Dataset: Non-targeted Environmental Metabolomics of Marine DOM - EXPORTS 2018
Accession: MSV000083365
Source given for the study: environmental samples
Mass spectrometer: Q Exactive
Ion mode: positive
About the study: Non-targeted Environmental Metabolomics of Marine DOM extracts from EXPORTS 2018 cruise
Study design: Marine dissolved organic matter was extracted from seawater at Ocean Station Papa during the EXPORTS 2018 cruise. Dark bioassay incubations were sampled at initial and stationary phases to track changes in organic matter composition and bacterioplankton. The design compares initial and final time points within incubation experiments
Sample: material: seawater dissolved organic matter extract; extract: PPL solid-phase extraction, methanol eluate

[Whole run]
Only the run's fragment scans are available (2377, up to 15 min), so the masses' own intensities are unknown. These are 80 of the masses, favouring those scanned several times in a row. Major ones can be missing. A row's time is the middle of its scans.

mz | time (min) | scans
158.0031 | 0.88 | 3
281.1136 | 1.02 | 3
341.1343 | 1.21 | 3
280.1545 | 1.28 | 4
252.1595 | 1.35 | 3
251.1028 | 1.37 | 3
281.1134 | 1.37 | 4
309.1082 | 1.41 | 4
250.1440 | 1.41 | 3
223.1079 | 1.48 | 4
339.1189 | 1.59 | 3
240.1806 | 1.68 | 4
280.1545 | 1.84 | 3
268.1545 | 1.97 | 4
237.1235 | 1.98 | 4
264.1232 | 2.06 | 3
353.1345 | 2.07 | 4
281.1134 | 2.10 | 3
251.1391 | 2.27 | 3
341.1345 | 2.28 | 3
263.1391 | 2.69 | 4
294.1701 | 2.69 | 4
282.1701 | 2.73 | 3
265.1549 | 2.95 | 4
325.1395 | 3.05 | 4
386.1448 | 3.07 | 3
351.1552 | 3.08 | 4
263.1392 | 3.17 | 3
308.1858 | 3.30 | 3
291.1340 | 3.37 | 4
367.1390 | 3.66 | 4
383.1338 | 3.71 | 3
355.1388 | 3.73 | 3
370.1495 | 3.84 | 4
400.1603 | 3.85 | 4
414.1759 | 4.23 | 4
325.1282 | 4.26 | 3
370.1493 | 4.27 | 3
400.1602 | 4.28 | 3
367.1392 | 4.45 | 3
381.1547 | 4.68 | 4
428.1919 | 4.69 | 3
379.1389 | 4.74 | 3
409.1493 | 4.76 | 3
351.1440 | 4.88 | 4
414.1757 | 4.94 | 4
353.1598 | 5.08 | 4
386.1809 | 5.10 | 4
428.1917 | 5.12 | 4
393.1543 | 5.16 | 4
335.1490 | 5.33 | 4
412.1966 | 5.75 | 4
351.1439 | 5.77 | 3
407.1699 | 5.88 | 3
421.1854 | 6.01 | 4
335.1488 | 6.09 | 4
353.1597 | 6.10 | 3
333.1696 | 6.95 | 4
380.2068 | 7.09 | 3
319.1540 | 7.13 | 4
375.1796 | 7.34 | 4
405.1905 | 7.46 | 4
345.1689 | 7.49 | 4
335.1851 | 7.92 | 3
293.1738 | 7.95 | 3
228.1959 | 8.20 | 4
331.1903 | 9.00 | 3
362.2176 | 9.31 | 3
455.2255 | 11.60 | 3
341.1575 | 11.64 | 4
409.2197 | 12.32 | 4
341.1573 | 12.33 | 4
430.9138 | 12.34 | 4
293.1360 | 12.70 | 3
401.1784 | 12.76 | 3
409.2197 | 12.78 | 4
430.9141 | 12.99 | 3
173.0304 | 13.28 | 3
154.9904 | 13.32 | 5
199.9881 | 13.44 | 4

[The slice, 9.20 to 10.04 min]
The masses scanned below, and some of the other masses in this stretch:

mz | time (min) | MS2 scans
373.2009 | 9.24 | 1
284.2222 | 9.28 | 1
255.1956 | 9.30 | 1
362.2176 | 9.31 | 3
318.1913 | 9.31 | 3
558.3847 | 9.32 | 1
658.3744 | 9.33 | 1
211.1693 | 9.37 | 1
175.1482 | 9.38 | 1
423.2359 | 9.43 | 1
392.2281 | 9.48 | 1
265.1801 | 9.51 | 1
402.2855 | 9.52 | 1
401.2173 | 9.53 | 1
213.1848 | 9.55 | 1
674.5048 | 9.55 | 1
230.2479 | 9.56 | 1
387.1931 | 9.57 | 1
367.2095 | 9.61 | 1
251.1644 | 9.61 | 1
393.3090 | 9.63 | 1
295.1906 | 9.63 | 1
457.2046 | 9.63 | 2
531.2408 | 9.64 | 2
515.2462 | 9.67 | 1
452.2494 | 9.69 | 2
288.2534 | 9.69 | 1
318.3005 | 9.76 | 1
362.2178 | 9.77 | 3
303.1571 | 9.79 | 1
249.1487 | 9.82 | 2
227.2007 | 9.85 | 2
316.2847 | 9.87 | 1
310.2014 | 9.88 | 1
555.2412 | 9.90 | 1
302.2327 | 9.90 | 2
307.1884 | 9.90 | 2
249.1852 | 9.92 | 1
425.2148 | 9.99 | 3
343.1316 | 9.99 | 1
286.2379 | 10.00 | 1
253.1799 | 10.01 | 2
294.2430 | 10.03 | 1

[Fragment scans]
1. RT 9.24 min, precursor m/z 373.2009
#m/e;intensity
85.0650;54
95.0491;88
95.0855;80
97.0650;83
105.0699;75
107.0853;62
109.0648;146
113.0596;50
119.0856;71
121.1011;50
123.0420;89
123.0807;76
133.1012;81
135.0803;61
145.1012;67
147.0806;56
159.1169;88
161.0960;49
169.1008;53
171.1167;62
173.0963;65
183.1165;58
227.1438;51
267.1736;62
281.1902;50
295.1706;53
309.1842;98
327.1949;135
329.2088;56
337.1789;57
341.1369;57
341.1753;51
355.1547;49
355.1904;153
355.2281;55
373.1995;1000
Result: The ion is C22H29O5+.
Peaks:
- 85.0650 C5H9O+
- 95.0491 C6H7O+
- 95.0855 C7H11+
- 97.0650 C6H9O+
- 105.0699 C8H9+
- 107.0853 C8H11+
- 109.0648 C7H9O+
- 113.0596 C6H9O2+
- 119.0856 C9H11+
- 121.1011 C9H13+
- 133.1012 C10H13+
- 135.0803 C9H11O+
- 145.1012 C11H13+
- 147.0806 C10H11O+
- 159.1169 C12H15+
- 161.0960 C11H13O+
- 169.1008 C13H13+
- 171.1167 C13H15+
- 173.0963 C12H13O+
- 183.1165 C14H15+
- 227.1438 C16H19O+
- 267.1736 C19H23O+
- 281.1902 C20H25O+ (loss of C2H4O4)
- 309.1842 C21H25O2+ (loss of CH2O2 + H2O)
- 327.1949 C21H27O3+ (loss of CH2O2)
- 341.1753 C21H25O4+ (loss of CH4O)
- 355.1904 C22H27O4+ (loss of H2O)
- 373.1995 C22H29O5+ (precursor)

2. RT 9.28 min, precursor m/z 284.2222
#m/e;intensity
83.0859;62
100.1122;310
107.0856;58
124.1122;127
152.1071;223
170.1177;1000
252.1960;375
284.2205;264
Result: C16H30NO3+; most likely C16H29NO3 as [M+H]+. No structure assigned. Likely class: Fatty Acyls.
Peaks:
- 83.0859 C6H11+
- 100.1122 C6H14N+
- 107.0856 C8H11+
- 124.1122 C8H14N+
- 152.1071 C9H14NO+
- 170.1177 C9H16NO2+
- 252.1960 C15H26NO2+ (loss of CH4O)
- 284.2205 C16H30NO3+ (precursor)

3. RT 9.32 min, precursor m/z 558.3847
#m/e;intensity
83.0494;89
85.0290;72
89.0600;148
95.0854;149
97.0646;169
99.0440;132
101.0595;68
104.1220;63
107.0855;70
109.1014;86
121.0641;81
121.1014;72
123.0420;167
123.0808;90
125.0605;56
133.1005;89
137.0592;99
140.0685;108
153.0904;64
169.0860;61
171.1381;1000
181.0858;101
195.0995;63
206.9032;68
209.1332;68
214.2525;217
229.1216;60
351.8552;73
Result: Candidate ion formulas, none certain: C26H56NO11+, score 0.53. If right, neutral C26H52O11, [M+NH4]+. Assuming C26H56NO11+: peaks explained: 229.1216 C15H17O2+, 214.2525 C14H32N+, 209.1332 C16H17+, 181.0858 C10H13O3+, 171.1381 C10H19O2+, 169.0860 C9H13O3+, 153.0904 C9H13O2+, 137.0592 C8H9O2+, 133.1005 C10H13+, 125.0605 C7H9O2+, 121.1014 C9H13+, 121.0641 C8H9O+, 109.1014 C8H13+, 107.0855 C8H11+, 101.0595 C5H9O2+, 99.0440 C5H7O2+, 97.0646 C6H9O+, 95.0854 C7H11+, 89.0600 C4H9O2+, 85.0290 C4H5O2+, 83.0494 C5H7O+. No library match.

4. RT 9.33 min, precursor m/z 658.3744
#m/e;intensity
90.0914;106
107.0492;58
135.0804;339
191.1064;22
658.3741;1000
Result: Candidate ion formulas, none certain: C40H52NO7+, score 0.75. If right, neutral C40H51NO7, [M+H]+. Assuming C40H52NO7+: fragment formulas: 191.1064 C12H15O2+, 135.0804 C9H11O+, 107.0492 C7H7O+, 90.0914 C4H12NO+. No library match.

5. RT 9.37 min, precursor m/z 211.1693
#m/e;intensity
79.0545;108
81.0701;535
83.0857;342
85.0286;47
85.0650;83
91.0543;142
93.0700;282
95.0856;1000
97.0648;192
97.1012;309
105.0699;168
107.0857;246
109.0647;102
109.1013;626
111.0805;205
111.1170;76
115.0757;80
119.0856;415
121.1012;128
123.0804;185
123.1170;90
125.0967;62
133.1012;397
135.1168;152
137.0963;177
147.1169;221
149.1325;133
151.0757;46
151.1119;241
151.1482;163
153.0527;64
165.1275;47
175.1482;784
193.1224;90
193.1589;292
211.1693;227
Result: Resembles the [M+H-H2O]+ spectrum of 3-hydroxylauric acid (CCCCCCCCCC(O)CC(=O)O, m/z 199.1693); the precursor differs by +C. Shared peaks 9, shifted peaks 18. That gives C13H23O2+. The link is tentative.
Peaks:
- 79.0545 C6H7+
- 81.0701 C6H9+
- 83.0857 C6H11+
- 85.0650 C5H9O+
- 91.0543 C7H7+
- 93.0700 C7H9+
- 95.0856 C7H11+
- 97.0648 C6H9O+
- 97.1012 C7H13+
- 105.0699 C8H9+
- 107.0857 C8H11+
- 109.0647 C7H9O+
- 109.1013 C8H13+
- 111.0805 C7H11O+
- 111.1170 C8H15+
- 115.0757 C6H11O2+ (loss of C7H12)
- 121.1012 C9H13+ (loss of C4H10O2)
- 123.1170 C9H15+ (loss of C4H8O2)
- 125.0967 C8H13O+ (loss of C5H10O)
- 133.1012 C10H13+
- 135.1168 C10H15+ (loss of C3H8O2)
- 137.0963 C9H13O+ (loss of C4H10O)
- 147.1169 C11H15+
- 149.1325 C11H17+ (loss of C2H6O2)
- 151.1119 C10H15O+ (loss of C3H8O)
- 151.1482 C11H19+ (loss of C2H4O2)
- 175.1482 C13H19+ (loss of 2 H2O)
- 193.1589 C13H21O+ (loss of H2O)
- 211.1693 C13H23O2+ (precursor)

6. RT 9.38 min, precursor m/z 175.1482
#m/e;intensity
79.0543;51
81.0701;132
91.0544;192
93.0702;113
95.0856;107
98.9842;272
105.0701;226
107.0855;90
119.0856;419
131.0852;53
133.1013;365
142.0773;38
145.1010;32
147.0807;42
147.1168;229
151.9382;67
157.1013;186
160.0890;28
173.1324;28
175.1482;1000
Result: The ion is C13H19+.
Structure candidates for C13H20O [M+H-H2O]+, most likely first:
- Ionone, CC(=O)C=CC1C(C)=CCCC1(C)C (10%)
- 2,4,7-Tridecatrienal, CCCCCC=CCC=CC=CC=O (6%)
- CCC=CC=CC=CC=CC(O)CC (in silico) (4%)
- 6-prop-1-en-2-yl-2,3,4,4a,5,6,7,8-octahydronaphthalen-2-ol, C=C(C)C1CCC2=CC(O)CCC2C1 (4%)
- C=CC=CCC(O)C=CC=CCCC (in silico) (3%)
- something else (73%)
Peaks:
- 79.0543 C6H7+ (loss of C7H12)
- 81.0701 C6H9+ (loss of C7H10)
- 91.0544 C7H7+ (loss of C6H12)
- 93.0702 C7H9+ (loss of C6H10)
- 95.0856 C7H11+ (loss of C6H8)
- 105.0701 C8H9+ (loss of C5H10)
- 107.0855 C8H11+ (loss of C5H8)
- 119.0856 C9H11+ (loss of C4H8)
- 131.0852 C10H11+ (loss of C3H8)
- 133.1013 C10H13+ (loss of C3H6)
- 145.1010 C11H13+ (loss of C2H6)
- 147.1168 C11H15+ (loss of C2H4)
- 175.1482 C13H19+ (precursor)

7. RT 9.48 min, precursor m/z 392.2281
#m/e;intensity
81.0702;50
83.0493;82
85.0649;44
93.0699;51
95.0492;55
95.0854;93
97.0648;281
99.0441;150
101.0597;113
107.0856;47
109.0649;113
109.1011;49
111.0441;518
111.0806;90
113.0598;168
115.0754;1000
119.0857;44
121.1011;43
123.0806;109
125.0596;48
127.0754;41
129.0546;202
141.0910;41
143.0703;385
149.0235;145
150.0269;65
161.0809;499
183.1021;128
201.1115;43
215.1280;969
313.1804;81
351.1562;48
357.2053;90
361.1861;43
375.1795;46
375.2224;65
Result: C18H34NO8+; most likely C18H30O8 as [M+NH4]+. No structure assigned.
Structure candidates for C18H30O8 [M+NH4]+, most likely first:
- COC(=O)CCCCC(=O)OCCCCOC(=O)CCCCC(=O)OC (31%)
- something else (69%)
Peaks:
- 81.0702 C6H9+
- 83.0493 C5H7O+
- 85.0649 C5H9O+
- 93.0699 C7H9+
- 95.0492 C6H7O+
- 95.0854 C7H11+
- 97.0648 C6H9O+
- 99.0441 C5H7O2+
- 101.0597 C5H9O2+
- 107.0856 C8H11+
- 109.0649 C7H9O+
- 109.1011 C8H13+
- 111.0441 C6H7O2+
- 111.0806 C7H11O+
- 113.0598 C6H9O2+
- 115.0754 C6H11O2+
- 119.0857 C9H11+
- 121.1011 C9H13+
- 125.0596 C7H9O2+
- 127.0754 C7H11O2+
- 129.0546 C6H9O3+
- 141.0910 C8H13O2+
- 143.0703 C7H11O3+
- 149.0235 C8H5O3+
- 161.0809 C7H13O4+
- 183.1021 C10H15O3+
- 201.1115 C10H17O4+
- 215.1280 C11H19O4+
- 361.1861 C17H29O8+ (loss of CH5N)

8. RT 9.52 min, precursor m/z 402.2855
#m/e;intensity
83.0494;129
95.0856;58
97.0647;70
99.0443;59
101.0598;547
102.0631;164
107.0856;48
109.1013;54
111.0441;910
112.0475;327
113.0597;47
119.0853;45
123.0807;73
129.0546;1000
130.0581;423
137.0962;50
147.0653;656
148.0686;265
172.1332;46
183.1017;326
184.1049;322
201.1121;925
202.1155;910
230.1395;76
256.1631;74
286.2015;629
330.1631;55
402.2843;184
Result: The ion is C21H40NO6+. This scan alone may not settle the call.
Peaks:
- 83.0494 C5H7O+
- 95.0856 C7H11+
- 97.0647 C6H9O+
- 99.0443 C5H7O2+
- 101.0598 C5H9O2+
- 107.0856 C8H11+
- 109.1013 C8H13+
- 111.0441 C6H7O2+
- 113.0597 C6H9O2+
- 119.0853 C9H11+
- 129.0546 C6H9O3+
- 137.0962 C9H13O+
- 147.0653 C6H11O4+
- 172.1332 C9H18NO2+
- 183.1017 C10H15O3+
- 201.1121 C10H17O4+
- 230.1395 C11H20NO4+
- 286.2015 C15H28NO4+
- 402.2843 C21H40NO6+ (precursor)

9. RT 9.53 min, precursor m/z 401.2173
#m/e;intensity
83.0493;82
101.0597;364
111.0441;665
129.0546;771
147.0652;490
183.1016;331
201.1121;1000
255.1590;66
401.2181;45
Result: The ion is C20H33O8+. Likely class: Carboxylic acids and derivatives.
Peaks:
- 83.0493 C5H7O+
- 101.0597 C5H9O2+
- 111.0441 C6H7O2+
- 129.0546 C6H9O3+
- 147.0652 C6H11O4+
- 183.1016 C10H15O3+
- 201.1121 C10H17O4+
- 255.1590 C14H23O4+
- 401.2181 C20H33O8+ (precursor)

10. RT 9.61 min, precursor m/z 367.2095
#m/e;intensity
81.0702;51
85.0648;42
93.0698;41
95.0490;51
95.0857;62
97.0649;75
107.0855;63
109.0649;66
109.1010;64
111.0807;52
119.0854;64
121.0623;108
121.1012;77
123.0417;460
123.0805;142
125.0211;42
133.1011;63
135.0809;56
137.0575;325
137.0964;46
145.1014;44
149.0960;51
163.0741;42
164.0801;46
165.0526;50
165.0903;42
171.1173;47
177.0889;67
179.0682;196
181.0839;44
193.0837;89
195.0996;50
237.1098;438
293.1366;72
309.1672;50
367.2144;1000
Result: Low-mass fragments fit 171.1173 C13H15+, 149.0960 C10H13O+, 145.1014 C11H13+, 137.0964 C9H13O+, 135.0809 C9H11O+, 133.1011 C10H13+, 121.1012 C9H13+, 119.0854 C9H11+, 111.0807 C7H11O+, 109.1010 C8H13+, 109.0649 C7H9O+, 107.0855 C8H11+, 97.0649 C6H9O+, 95.0857 C7H11+, 95.0490 C6H7O+, 93.0698 C7H9+, 85.0648 C5H9O+, 81.0702 C6H9+. Candidate ion formulas, none certain: C18H32NaO6+, score 0.22. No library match.

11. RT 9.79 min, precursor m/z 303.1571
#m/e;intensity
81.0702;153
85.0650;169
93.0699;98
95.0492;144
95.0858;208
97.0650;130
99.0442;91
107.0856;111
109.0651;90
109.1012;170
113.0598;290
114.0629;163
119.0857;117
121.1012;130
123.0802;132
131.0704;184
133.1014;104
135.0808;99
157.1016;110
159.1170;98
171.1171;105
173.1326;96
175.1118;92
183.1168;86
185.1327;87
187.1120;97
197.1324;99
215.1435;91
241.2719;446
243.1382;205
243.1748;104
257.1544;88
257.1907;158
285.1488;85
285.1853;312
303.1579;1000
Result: Best ion formula, uncertain: C16H24NaO4+. Possibly formed in the source.
Peaks:
- 81.0702 C6H9+
- 85.0650 C5H9O+
- 93.0699 C7H9+
- 95.0492 C6H7O+
- 95.0858 C7H11+
- 97.0650 C6H9O+
- 99.0442 C5H7O2+
- 107.0856 C8H11+
- 109.0651 C7H9O+
- 109.1012 C8H13+
- 113.0598 C6H9O2+
- 119.0857 C9H11+
- 121.1012 C9H13+
- 131.0704 C6H11O3+
- 133.1014 C10H13+
- 135.0808 C9H11O+
- 157.1016 C12H13+
- 159.1170 C12H15+
- 171.1171 C13H15+
- 173.1326 C13H17+
- 175.1118 C12H15O+
- 183.1168 C14H15+
- 185.1327 C14H17+
- 187.1120 C13H15O+
- 197.1324 C15H17+
- 215.1435 C15H19O+
- 243.1382 C16H19O2+
- 303.1579 C16H24NaO4+ (precursor)

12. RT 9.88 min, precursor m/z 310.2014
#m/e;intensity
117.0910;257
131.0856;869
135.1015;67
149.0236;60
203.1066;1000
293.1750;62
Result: C17H28NO4+; most likely C17H24O4 as [M+NH4]+. No structure assigned.
Peaks:
- 117.0910 C6H13O2+
- 131.0856 C10H11+
- 135.1015 C6H15O3+
- 149.0236 C8H5O3+
- 293.1750 C17H25O4+ (loss of NH3)

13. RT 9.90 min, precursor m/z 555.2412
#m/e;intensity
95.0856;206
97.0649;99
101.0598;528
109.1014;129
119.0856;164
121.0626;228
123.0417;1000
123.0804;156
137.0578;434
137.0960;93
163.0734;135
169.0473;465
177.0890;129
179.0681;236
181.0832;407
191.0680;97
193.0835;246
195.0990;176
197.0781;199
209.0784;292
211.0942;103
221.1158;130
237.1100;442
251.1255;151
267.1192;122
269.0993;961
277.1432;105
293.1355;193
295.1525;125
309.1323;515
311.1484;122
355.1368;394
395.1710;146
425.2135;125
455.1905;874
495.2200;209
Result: Losses from the precursor: C2H4O2 to 495.2200. Low-mass fragments fit 137.0960 C9H13O+, 119.0856 C9H11+, 109.1014 C8H13+, 101.0598 C5H9O2+, 97.0649 C6H9O+, 95.0856 C7H11+. Candidate ion formulas, none certain: C25H40NaO12+, score 0.47. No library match.

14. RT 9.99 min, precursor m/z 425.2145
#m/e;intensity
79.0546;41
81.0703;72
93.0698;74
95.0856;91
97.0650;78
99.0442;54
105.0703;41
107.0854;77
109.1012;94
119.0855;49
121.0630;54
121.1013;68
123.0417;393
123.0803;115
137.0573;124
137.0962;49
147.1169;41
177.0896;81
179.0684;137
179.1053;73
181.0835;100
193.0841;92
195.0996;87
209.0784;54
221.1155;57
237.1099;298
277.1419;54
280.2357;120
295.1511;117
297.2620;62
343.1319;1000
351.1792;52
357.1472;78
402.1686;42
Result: C20H34NaO8+; most likely C20H34O8 as [M+Na]+. No structure assigned.
Peaks:
- 79.0546 C6H7+
- 81.0703 C6H9+
- 93.0698 C7H9+
- 95.0856 C7H11+
- 97.0650 C6H9O+
- 99.0442 C5H7O2+
- 105.0703 C8H9+
- 107.0854 C8H11+
- 109.1012 C8H13+
- 119.0855 C9H11+
- 121.0630 C6H10NaO+
- 121.1013 C9H13+
- 123.0417 C5H8NaO2+
- 137.0573 C6H10NaO2+
- 137.0962 C9H13O+
- 147.1169 C11H15+
- 177.0896 C9H14NaO2+
- 179.0684 C8H12NaO3+
- 179.1053 C9H16NaO2+
- 181.0835 C8H14NaO3+
- 193.0841 C9H14NaO3+
- 195.0996 C9H16NaO3+
- 209.0784 C9H14NaO4+
- 221.1155 C11H18NaO3+
- 237.1099 C11H18NaO4+
- 277.1419 C14H22NaO4+
- 295.1511 C14H24NaO5+

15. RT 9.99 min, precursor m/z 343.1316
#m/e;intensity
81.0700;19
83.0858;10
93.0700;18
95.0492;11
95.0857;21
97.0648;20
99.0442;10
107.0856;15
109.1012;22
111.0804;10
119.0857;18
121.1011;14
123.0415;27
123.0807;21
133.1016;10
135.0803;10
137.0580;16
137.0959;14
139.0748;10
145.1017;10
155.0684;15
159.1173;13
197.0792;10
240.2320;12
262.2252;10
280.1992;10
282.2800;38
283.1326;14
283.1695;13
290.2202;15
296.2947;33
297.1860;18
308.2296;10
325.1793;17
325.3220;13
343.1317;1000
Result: Low-mass fragments fit 159.1173 C12H15+, 145.1017 C11H13+, 137.0959 C9H13O+, 135.0803 C9H11O+, 133.1016 C10H13+, 121.1011 C9H13+, 119.0857 C9H11+, 111.0804 C7H11O+, 109.1012 C8H13+, 107.0856 C8H11+, 99.0442 C5H7O2+, 97.0648 C6H9O+, 95.0857 C7H11+, 95.0492 C6H7O+, 93.0700 C7H9+, 83.0858 C6H11+, 81.0700 C6H9+. No confident formula. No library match.

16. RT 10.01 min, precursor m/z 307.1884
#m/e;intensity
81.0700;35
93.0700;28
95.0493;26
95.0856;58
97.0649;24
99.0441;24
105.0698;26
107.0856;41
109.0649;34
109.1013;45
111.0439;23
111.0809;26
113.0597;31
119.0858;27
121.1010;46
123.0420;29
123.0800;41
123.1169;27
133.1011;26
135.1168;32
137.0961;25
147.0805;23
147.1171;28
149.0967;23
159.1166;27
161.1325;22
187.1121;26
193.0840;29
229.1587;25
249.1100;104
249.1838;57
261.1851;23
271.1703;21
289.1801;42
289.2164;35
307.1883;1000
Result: C16H28NaO4+; most likely C16H28O4 as [M+Na]+. No structure assigned.
Peaks:
- 81.0700 C6H9+
- 93.0700 C7H9+
- 95.0493 C6H7O+
- 95.0856 C7H11+
- 97.0649 C6H9O+
- 99.0441 C5H7O2+
- 105.0698 C8H9+
- 107.0856 C8H11+
- 109.0649 C7H9O+
- 109.1013 C8H13+
- 111.0439 C6H7O2+
- 111.0809 C7H11O+
- 113.0597 C6H9O2+
- 119.0858 C9H11+
- 121.1010 C9H13+
- 123.0420 C5H8NaO2+
- 123.1169 C9H15+
- 133.1011 C10H13+
- 135.1168 C10H15+
- 137.0961 C9H13O+
- 147.0805 C10H11O+
- 147.1171 C11H15+
- 149.0967 C10H13O+
- 159.1166 C12H15+
- 161.1325 C12H17+
- 187.1121 C13H15O+
- 193.0840 C9H14NaO3+
- 229.1587 C16H21O+
- 249.1100 C12H18NaO4+ (loss of C4H10)
- 307.1883 C16H28NaO4+ (precursor)

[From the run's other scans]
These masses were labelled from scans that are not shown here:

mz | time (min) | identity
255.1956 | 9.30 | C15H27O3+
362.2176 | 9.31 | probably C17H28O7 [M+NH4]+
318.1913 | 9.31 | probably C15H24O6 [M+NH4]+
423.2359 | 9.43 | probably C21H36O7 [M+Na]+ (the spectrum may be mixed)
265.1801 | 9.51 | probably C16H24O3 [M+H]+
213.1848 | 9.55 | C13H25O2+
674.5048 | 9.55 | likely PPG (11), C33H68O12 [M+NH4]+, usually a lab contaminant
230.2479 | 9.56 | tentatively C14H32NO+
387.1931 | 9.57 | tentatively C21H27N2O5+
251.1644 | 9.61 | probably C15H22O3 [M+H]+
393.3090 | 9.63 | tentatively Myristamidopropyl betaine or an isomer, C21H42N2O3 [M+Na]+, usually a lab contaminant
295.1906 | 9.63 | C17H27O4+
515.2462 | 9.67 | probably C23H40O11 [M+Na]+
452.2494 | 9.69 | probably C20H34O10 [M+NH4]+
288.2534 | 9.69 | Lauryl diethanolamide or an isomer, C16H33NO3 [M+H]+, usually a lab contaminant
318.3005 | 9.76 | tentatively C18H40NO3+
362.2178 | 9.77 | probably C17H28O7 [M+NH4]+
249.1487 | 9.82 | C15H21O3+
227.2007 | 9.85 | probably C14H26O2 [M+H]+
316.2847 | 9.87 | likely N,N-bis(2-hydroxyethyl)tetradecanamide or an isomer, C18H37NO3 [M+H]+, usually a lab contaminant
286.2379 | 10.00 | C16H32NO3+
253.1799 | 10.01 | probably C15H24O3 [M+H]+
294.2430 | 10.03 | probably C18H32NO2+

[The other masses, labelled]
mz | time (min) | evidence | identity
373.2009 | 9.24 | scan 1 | C22H29O5+
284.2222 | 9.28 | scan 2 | probably C16H29NO3 [M+H]+
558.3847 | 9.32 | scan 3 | unlabelled
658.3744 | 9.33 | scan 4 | unlabelled
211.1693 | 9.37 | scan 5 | C13H23O2+
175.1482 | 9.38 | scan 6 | C13H19+
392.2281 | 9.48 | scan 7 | probably C18H30O8 [M+NH4]+
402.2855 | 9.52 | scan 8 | probably C21H40NO6+
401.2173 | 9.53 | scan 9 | C20H33O8+
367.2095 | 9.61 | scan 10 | unlabelled
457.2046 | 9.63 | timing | probably [M+Na]+ of the molecule that gives 452.2494 (C20H34O10)
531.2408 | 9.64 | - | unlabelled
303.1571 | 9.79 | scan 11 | tentatively C16H24NaO4+
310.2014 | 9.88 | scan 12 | probably C17H24O4 [M+NH4]+
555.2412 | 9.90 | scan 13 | unlabelled
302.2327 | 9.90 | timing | probably [M+NH4]+ of the molecule that gives 307.1884 (C16H28O4)
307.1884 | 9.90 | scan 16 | probably C16H28O4 [M+Na]+
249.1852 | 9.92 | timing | probably [M+H-2H2O]+ of the molecule that gives 307.1884 (C16H28O4)
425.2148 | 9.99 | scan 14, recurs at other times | probably C20H34O8 [M+Na]+ (perhaps background, or a peak's tail)
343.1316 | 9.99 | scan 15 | unlabelled

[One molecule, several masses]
- At 9.69 min, 2 masses probably come from one molecule, C20H34O10: 452.2494 [M+NH4]+ and 457.2046 [M+Na]+.
- At 9.90 min, 3 masses probably come from one molecule, C16H28O4: 307.1884 [M+Na]+, 302.2327 [M+NH4]+ and 249.1852 [M+H-2H2O]+.